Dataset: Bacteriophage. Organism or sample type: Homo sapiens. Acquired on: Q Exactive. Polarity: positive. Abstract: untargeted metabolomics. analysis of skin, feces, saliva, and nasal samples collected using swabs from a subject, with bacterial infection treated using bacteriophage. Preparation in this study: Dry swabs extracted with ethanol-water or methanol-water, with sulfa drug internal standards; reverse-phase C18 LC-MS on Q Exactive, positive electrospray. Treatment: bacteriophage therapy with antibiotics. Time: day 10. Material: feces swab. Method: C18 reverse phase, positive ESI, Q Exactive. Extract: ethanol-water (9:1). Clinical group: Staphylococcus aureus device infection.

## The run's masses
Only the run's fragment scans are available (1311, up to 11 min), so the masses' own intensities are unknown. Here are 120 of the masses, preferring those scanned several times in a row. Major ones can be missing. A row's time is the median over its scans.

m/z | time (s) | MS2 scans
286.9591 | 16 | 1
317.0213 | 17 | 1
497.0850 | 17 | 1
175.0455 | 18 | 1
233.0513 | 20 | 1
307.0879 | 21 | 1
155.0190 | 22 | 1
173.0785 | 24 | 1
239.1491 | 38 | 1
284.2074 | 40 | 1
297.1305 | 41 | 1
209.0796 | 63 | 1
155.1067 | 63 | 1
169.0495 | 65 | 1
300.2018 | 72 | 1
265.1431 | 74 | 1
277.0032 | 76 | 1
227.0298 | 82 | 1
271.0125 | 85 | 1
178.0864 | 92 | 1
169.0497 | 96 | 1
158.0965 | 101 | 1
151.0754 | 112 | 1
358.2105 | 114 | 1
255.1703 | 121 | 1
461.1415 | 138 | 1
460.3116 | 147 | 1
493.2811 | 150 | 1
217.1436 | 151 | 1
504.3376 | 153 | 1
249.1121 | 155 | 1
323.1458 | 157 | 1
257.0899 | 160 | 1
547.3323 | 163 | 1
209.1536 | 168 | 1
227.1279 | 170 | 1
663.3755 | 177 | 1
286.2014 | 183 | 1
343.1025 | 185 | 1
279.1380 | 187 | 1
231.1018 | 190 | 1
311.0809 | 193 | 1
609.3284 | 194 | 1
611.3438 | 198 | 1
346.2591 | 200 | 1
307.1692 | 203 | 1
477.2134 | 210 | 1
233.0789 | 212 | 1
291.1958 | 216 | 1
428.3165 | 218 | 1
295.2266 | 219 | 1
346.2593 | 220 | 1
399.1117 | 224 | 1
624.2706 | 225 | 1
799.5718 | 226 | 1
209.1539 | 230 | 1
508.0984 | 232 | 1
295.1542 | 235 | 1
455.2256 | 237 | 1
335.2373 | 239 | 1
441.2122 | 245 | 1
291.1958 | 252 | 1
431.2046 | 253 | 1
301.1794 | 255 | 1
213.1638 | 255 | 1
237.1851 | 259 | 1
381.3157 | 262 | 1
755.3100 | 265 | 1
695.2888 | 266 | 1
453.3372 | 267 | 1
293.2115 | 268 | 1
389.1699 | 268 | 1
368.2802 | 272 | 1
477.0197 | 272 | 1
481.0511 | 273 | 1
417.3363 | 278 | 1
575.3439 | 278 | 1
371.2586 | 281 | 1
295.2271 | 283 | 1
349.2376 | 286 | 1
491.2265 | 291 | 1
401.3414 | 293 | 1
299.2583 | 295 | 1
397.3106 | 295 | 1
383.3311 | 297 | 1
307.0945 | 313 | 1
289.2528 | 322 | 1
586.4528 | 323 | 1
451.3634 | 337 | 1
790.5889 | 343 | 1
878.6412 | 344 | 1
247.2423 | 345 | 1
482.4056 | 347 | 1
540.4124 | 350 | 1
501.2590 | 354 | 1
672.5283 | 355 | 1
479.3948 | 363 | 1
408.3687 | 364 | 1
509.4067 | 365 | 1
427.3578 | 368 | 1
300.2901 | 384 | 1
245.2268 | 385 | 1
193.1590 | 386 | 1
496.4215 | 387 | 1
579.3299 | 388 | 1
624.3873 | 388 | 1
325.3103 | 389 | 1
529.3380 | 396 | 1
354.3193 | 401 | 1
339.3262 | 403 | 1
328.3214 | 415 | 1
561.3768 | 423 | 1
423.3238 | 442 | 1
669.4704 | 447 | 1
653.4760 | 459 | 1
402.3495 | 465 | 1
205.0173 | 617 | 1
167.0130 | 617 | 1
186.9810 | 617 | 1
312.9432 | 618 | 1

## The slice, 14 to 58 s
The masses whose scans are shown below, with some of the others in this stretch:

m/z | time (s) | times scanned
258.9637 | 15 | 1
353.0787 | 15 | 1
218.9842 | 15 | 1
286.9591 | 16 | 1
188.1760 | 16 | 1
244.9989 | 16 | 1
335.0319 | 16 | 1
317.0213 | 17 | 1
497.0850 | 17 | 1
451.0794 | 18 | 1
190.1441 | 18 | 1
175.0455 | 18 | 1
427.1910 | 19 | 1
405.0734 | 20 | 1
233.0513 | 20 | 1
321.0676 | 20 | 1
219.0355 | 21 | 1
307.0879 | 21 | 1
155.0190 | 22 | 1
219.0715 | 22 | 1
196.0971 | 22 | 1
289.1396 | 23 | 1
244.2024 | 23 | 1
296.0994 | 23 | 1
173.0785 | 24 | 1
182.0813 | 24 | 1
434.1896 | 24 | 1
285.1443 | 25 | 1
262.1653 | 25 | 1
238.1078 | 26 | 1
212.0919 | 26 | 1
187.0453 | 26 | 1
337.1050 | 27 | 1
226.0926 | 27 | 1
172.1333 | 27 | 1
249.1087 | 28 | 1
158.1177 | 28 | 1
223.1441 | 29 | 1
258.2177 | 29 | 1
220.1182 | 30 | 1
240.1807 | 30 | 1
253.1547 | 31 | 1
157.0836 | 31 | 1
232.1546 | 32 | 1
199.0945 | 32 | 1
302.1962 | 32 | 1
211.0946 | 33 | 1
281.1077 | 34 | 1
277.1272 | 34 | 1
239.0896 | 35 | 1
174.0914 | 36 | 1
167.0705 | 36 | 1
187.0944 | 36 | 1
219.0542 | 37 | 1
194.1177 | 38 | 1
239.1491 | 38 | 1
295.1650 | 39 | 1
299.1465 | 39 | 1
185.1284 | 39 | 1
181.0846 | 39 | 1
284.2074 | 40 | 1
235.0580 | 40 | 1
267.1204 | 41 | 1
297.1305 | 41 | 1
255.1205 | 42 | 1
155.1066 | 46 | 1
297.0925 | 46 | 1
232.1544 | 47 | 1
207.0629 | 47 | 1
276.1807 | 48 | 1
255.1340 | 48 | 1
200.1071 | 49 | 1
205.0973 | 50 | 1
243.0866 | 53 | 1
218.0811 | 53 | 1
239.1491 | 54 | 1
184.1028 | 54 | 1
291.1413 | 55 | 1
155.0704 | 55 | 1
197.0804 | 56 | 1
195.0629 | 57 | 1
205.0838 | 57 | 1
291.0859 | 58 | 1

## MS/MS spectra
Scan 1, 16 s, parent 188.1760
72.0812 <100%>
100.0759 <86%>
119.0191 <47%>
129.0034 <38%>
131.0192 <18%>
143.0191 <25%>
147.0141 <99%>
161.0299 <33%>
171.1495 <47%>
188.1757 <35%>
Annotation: Ion C9H22N3O+, likely [M+H]+ of C9H21N3O; structure open.

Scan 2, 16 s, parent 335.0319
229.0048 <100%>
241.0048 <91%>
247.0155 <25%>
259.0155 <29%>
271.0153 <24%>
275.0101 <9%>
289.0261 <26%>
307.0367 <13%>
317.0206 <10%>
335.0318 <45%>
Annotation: Peaks explained: 289.0261 C14H10O5P+, 271.0153 C14H8O4P+, 259.0155 C13H8O4P+, 247.0155 C12H8O4P+. Precursor ion composition C15H12O7P+; no structure assigned.

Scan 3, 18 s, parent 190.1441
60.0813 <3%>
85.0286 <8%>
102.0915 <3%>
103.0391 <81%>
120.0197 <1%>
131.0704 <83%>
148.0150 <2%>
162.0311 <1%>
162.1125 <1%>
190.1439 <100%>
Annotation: Fragment formulas: 131.0704 C6H11O3+, 103.0391 C4H7O3+, 85.0286 C4H5O2+, 60.0813 C3H10N+. Composition C9H20NO3+; not identified further. Estimated probability 1.00.

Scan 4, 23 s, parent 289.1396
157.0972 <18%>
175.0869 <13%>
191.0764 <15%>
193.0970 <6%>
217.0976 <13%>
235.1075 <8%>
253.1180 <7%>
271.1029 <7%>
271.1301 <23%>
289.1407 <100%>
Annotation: Ion C12H21N2O6+, likely [M+H]+ of C12H20N2O6; structure open. Estimated probability 0.97. Likely class: Diazines.

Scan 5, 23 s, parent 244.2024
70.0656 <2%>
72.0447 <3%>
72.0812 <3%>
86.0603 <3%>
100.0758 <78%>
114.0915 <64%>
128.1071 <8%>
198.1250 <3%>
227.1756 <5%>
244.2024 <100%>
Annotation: Composition C12H26N3O2+; not identified further. Estimated probability 1.00. Likely class: Carboxylic acids and derivatives.

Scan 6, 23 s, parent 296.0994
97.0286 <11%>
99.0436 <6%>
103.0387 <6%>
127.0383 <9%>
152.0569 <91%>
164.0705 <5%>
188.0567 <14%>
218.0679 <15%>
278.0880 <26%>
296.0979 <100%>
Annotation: Assigned product ions: 278.0880 C11H12N5O4+, 152.0569 C5H6N5O+. Ion C11H14N5O5+, likely [M+H]+ of C11H13N5O5; structure open. Estimated probability 0.84.

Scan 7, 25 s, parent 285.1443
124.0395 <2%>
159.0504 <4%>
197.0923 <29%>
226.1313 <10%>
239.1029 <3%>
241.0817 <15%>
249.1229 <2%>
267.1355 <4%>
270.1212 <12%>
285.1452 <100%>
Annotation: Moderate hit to Palythene, CC=CNC1=C(OC)C(=NCC(=O)O)CC(O)(CO)C1; C13H20N2O5 as [M+H]+. The formula is firmer than the structure. The spectrum does not separate it from CCC=NC1=C(OC)C(=NCC(=O)O)CC(O)(CO)C1. (Carboxylic acids and derivatives)

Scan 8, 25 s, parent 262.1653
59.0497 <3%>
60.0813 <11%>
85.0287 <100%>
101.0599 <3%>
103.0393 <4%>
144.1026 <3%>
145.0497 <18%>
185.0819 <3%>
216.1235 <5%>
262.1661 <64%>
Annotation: CAR 5:0;O, C12H23NO5, [M+H]+; acylcarnitine by its class-specific fragments.

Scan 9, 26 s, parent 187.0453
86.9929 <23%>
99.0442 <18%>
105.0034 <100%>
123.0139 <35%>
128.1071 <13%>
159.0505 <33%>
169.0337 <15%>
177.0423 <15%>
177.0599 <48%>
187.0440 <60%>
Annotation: Losses from the precursor: H2O to 169.0337, CO to 159.0505.

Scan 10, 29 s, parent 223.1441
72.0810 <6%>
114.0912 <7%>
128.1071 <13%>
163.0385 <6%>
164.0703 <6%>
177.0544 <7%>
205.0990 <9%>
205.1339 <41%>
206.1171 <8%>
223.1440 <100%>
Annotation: Assigned product ions: 206.1171 C12H16NO2+, 205.1339 C12H17N2O+, 128.1071 C7H14NO+. Composition C12H19N2O2+; not identified further. Estimated probability 0.96.

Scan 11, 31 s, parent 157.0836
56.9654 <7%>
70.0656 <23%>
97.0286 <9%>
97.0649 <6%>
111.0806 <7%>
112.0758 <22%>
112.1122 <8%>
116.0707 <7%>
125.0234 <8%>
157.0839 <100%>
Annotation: Small ions: 116.0707 C5H10NO2+, 112.0758 C6H10NO+, 97.0286 C5H5O2+.

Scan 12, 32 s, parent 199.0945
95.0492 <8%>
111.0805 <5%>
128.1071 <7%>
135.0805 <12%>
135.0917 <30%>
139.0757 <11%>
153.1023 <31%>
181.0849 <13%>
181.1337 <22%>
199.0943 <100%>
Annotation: Composition C8H16NaO4+; not identified further. Another ion of the same compound would help confirm this.

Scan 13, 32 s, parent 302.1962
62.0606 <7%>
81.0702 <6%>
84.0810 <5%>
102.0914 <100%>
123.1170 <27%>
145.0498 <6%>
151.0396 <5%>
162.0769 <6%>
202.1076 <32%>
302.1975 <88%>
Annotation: Assigned product ions: 202.1076 C9H16NO4+, 123.1170 C9H15+, 102.0914 C5H12NO+. [M+H]+ of C15H27NO5; a weak lead is CC1(C)CC(OC(=O)CCC(=O)O)CC(C)(C)N1CCO or something close to it. Estimated probability 0.50.

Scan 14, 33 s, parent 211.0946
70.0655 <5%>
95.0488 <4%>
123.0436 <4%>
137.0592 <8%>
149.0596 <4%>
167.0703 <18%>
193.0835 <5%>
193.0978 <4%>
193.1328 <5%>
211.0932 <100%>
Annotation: Losses from the precursor: H2O to 193.0835. Small ions: 95.0488 C6H7O+, 70.0655 C4H8N+. Often a marker: 70.0655 (proline immonium); isomers are possible.

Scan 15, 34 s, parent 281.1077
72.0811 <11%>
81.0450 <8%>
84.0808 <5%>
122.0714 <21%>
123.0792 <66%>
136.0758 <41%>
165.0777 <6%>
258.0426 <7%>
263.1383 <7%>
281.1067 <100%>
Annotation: Tentatively Cc1ncc(Cn2c(C)c(CCO)sc2=O)c(N)n1 (C12H16N4O2S, [M+H]+). Estimated probability 0.51.
Candidates, with the chance of each:
  51% Cc1ncc(Cn2c(C)c(CCO)sc2=O)c(N)n1 as [M+H]+
  6% Cc1ncc(C[n+]2csc(CCOO)c2C)c(N)n1 as [M]+
  4% CC1=C(CCO)S(=O)C=[N+]1Cc1cnc(C)nc1N as [M]+
  3% Cc1ncc(C[n+]2csc(C(O)CO)c2C)c(N)n1 as [M]+
  36% none of these

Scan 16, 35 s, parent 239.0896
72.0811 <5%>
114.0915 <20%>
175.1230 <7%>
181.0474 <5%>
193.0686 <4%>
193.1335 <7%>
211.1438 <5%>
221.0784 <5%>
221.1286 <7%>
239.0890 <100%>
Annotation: Losses from the precursor: H2O to 221.0784. Small ions: 72.0811 C4H10N+.

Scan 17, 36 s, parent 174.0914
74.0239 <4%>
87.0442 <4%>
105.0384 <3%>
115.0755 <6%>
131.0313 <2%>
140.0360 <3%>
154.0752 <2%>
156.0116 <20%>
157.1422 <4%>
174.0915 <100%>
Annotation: Best ion formula, uncertain: C11H12NO+. The call may need more than this one scan.

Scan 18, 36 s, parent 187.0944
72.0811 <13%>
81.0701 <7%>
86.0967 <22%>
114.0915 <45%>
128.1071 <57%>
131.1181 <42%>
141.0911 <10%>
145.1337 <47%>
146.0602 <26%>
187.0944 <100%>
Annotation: Small ions: 114.0915 C6H12NO+.

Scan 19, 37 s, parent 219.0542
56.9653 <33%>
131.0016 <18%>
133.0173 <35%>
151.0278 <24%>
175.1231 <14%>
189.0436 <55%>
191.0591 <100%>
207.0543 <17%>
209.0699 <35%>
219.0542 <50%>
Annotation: Reads as calcium adduct ion (CaC7H15O5+). Estimated probability 0.96.

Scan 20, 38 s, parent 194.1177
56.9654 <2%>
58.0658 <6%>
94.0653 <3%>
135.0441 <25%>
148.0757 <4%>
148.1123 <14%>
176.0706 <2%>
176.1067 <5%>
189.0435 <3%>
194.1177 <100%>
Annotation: Ion C11H16NO2+, likely [M+H]+ of C11H15NO2; structure open. Estimated probability 0.84.

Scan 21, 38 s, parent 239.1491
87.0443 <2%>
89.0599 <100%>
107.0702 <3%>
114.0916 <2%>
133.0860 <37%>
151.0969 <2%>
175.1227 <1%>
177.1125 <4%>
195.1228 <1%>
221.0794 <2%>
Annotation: Composition C10H23O6+; not identified further. Estimated probability 1.00. Likely class: Organooxygen compounds.

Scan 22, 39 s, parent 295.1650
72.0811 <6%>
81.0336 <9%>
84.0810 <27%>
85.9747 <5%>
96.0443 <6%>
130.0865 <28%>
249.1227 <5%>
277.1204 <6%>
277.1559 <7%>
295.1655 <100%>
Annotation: Best ion formula, uncertain: C15H23N2O4+. Estimated probability 0.84. Likely class: Carboxylic acids and derivatives.
Candidates for C15H22N2O4 [M+H]+, with the chance of each:
  11% CC(CCc1ccco1)NC(=O)N1CCCCC1C(=O)O
  4% CC(CCc1ccco1)NC(=O)N1CCCC1(C)C(=O)O
  85% none of these

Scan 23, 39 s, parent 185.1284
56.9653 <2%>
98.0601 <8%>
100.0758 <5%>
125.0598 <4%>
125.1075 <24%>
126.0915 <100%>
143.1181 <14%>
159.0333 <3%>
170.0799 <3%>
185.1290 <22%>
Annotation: Assigned ions: 143.1181 C7H15N2O+, 126.0915 C7H12NO+, 125.1075 C7H13N2+. [M+H]+ of C9H16N2O2, probably N-[3-(2-oxopyrrolidin-1-yl)propyl]acetamide, CC(=O)NCCCN1CCCC1=O. Estimated probability 0.75. Likely class: Pyrrolidines.
Candidates for C9H16N2O2 [M+H]+, with the chance of each:
  75% N-[3-(2-oxopyrrolidin-1-yl)propyl]acetamide, CC(=O)NCCCN1CCCC1=O
  25% none of these

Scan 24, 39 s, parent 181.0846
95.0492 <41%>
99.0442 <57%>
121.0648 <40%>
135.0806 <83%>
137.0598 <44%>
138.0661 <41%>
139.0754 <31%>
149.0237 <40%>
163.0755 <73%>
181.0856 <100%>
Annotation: Small ions: 138.0661 C6H8N3O+, 135.0806 C9H11O+, 121.0648 C8H9O+, 99.0442 C5H7O2+, 95.0492 C6H7O+.

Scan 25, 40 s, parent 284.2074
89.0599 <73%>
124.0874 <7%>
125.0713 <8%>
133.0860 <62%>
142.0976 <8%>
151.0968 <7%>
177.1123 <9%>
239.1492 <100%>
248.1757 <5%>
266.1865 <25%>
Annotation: Best ion formula, uncertain: C12H30NO6+. Estimated probability 0.65.

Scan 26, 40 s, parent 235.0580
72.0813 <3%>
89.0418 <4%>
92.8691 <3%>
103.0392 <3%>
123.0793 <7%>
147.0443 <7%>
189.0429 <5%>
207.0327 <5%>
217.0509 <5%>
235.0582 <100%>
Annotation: Composition C10H12NaO5+; not identified further. Another ion of the same compound would help confirm this.

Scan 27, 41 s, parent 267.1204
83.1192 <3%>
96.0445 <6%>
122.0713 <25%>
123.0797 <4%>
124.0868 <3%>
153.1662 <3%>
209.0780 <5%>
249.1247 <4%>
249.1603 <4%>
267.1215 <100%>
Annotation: Best ion formula, uncertain: C12H20NaO5+. A better scan would help confirm this. Estimated probability 0.69.

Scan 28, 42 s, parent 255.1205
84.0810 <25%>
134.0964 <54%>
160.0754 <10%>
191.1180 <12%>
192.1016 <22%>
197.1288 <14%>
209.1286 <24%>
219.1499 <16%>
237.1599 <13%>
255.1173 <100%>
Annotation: Small ions: 134.0964 C9H12N+, 84.0810 C5H10N+. Often a marker: 84.0810 (lysine or pipecolate immonium); isomers are possible.

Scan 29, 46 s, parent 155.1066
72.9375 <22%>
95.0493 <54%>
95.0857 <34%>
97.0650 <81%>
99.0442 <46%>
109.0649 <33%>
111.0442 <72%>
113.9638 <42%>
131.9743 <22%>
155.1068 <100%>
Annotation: Assigned product ions: 111.0442 C6H7O2+, 109.0649 C7H9O+, 99.0442 C5H7O2+, 97.0650 C6H9O+, 95.0857 C7H11+, 95.0493 C6H7O+. Ion C9H15O2+, likely [M+H]+ of C9H14O2; structure open. Estimated probability 0.85.

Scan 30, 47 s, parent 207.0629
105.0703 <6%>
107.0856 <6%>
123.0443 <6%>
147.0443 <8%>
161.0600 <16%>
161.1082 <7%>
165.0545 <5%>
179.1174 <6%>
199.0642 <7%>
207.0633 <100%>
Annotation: Composition C9H12NaO4+; not identified further. Another ion of the same compound would help confirm this.

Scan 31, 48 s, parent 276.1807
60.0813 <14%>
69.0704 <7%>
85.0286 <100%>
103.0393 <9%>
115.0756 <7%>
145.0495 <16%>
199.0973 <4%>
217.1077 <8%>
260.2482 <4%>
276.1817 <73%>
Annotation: acylcarnitine; CAR 6:0;O; C13H25NO5; [M+H]+.

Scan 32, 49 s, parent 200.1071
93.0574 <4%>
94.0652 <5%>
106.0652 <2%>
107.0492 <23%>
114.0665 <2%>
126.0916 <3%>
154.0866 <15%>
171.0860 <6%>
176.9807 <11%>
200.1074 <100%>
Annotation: Assigned ions: 107.0492 C7H7O+, 94.0652 C6H8N+. Ion C13H14NO+, likely [M+H]+ of C13H13NO; structure open.

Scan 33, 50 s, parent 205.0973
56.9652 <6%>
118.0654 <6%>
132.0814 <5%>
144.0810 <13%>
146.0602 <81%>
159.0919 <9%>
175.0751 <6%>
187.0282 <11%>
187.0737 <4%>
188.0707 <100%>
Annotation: Fragment formulas: 188.0707 C11H10NO2+, 159.0919 C10H11N2+, 146.0602 C9H8NO+, 144.0810 C10H10N+, 132.0814 C9H10N+, 118.0654 C8H8N+. Putatively Tryptophan (C11H12N2O2, [M+H]+): NC(Cc1c[nH]c2ccccc12)C(=O)O Could also be O=C(O)CNCc1c[nH]c2ccccc12. Belongs to Organoheterocyclic compounds / Indoles and derivatives.

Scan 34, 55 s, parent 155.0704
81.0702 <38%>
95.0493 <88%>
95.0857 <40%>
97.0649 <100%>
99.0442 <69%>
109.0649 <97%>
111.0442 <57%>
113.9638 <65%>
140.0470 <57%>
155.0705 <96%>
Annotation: Assigned product ions: 109.0649 C7H9O+, 97.0649 C6H9O+, 95.0493 C6H7O+. Composition C8H11O3+; not identified further. Estimated probability 1.00.

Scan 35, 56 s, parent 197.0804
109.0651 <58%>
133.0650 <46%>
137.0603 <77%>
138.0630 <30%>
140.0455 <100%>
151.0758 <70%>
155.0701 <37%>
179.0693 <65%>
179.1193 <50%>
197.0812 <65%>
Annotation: Best ion formula, uncertain: C10H13O4+. Estimated probability 0.89.
Candidates for C10H12O4 [M+H]+, with the chance of each:
  26% Xanthoxylin, COc1cc(O)c(C(C)=O)c(OC)c1
  74% none of these

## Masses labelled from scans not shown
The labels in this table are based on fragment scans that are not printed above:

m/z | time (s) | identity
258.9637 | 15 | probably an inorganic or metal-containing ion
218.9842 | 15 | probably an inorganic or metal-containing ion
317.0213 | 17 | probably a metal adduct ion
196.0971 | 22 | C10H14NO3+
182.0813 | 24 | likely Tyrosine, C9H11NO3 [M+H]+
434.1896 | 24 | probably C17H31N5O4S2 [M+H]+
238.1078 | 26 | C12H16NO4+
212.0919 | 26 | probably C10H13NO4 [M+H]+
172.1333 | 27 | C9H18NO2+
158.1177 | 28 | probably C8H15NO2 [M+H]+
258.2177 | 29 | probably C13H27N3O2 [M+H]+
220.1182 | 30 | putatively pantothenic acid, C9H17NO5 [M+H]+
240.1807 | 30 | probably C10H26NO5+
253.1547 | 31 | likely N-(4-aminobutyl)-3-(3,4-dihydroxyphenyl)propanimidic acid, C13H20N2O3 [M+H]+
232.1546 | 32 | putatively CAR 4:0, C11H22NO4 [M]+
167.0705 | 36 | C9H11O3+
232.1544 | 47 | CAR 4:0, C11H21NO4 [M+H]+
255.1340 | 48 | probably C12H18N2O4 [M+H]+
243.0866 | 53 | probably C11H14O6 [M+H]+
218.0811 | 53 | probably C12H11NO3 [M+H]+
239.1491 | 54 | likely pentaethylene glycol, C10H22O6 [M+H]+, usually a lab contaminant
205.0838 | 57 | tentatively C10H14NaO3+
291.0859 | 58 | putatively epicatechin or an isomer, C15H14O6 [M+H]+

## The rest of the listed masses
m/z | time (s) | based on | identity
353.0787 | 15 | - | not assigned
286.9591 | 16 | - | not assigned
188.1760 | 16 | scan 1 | probably C9H21N3O [M+H]+
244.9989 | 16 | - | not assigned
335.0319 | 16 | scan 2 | C15H12O7P+
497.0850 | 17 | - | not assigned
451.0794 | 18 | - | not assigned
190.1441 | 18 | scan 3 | C9H20NO3+
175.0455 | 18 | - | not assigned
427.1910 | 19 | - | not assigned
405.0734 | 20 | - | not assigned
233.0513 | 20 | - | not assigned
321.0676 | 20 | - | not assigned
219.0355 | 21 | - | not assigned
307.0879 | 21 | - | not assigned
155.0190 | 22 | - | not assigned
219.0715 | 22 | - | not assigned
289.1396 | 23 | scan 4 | probably C12H20N2O6 [M+H]+
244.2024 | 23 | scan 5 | C12H26N3O2+
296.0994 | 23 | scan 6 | probably C11H13N5O5 [M+H]+
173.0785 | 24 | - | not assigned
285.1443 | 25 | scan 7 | tentatively Palythene or an isomer, C13H20N2O5 [M+H]+
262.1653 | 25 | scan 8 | CAR 5:0;O, C12H23NO5 [M+H]+
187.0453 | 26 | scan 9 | not assigned
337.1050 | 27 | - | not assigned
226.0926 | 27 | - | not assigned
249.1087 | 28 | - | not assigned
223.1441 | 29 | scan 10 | C12H19N2O2+
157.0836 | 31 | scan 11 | not assigned
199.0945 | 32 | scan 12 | probably C8H16NaO4+
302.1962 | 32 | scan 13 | tentatively CC1(C)CC(OC(=O)CCC(=O)O)CC(C)(C)N1CCO or an isomer, C15H27NO5 [M+H]+, usually a lab contaminant
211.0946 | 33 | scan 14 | not assigned
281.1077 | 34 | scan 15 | tentatively Cc1ncc(Cn2c(C)c(CCO)sc2=O)c(N)n1, C12H16N4O2S [M+H]+
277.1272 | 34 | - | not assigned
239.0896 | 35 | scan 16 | not assigned
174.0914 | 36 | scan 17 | tentatively C11H12NO+
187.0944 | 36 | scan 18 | not assigned
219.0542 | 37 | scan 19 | probably a calcium adduct ion
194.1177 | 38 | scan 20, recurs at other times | probably C11H15NO2 [M+H]+ (perhaps background, or a peak's tail)
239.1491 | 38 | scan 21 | C10H23O6+
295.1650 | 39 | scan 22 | tentatively C15H23N2O4+
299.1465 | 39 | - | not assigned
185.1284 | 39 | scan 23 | likely N-[3-(2-oxopyrrolidin-1-yl)propyl]acetamide, C9H16N2O2 [M+H]+
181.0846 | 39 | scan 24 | not assigned
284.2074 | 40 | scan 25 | tentatively C12H30NO6+
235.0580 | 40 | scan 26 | probably C10H12NaO5+
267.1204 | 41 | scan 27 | tentatively C12H20NaO5+
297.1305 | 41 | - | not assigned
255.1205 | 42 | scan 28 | not assigned
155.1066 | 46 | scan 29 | probably C9H14O2 [M+H]+
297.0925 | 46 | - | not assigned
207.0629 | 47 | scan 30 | probably C9H12NaO4+
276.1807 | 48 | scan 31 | CAR 6:0;O, C13H25NO5 [M+H]+
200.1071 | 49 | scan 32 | probably C13H13NO [M+H]+
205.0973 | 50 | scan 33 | putatively Tryptophan or an isomer, C11H12N2O2 [M+H]+
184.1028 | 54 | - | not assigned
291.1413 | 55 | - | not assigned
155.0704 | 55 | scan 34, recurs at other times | C8H11O3+ (perhaps background, or a peak's tail)
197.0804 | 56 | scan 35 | tentatively C10H13O4+
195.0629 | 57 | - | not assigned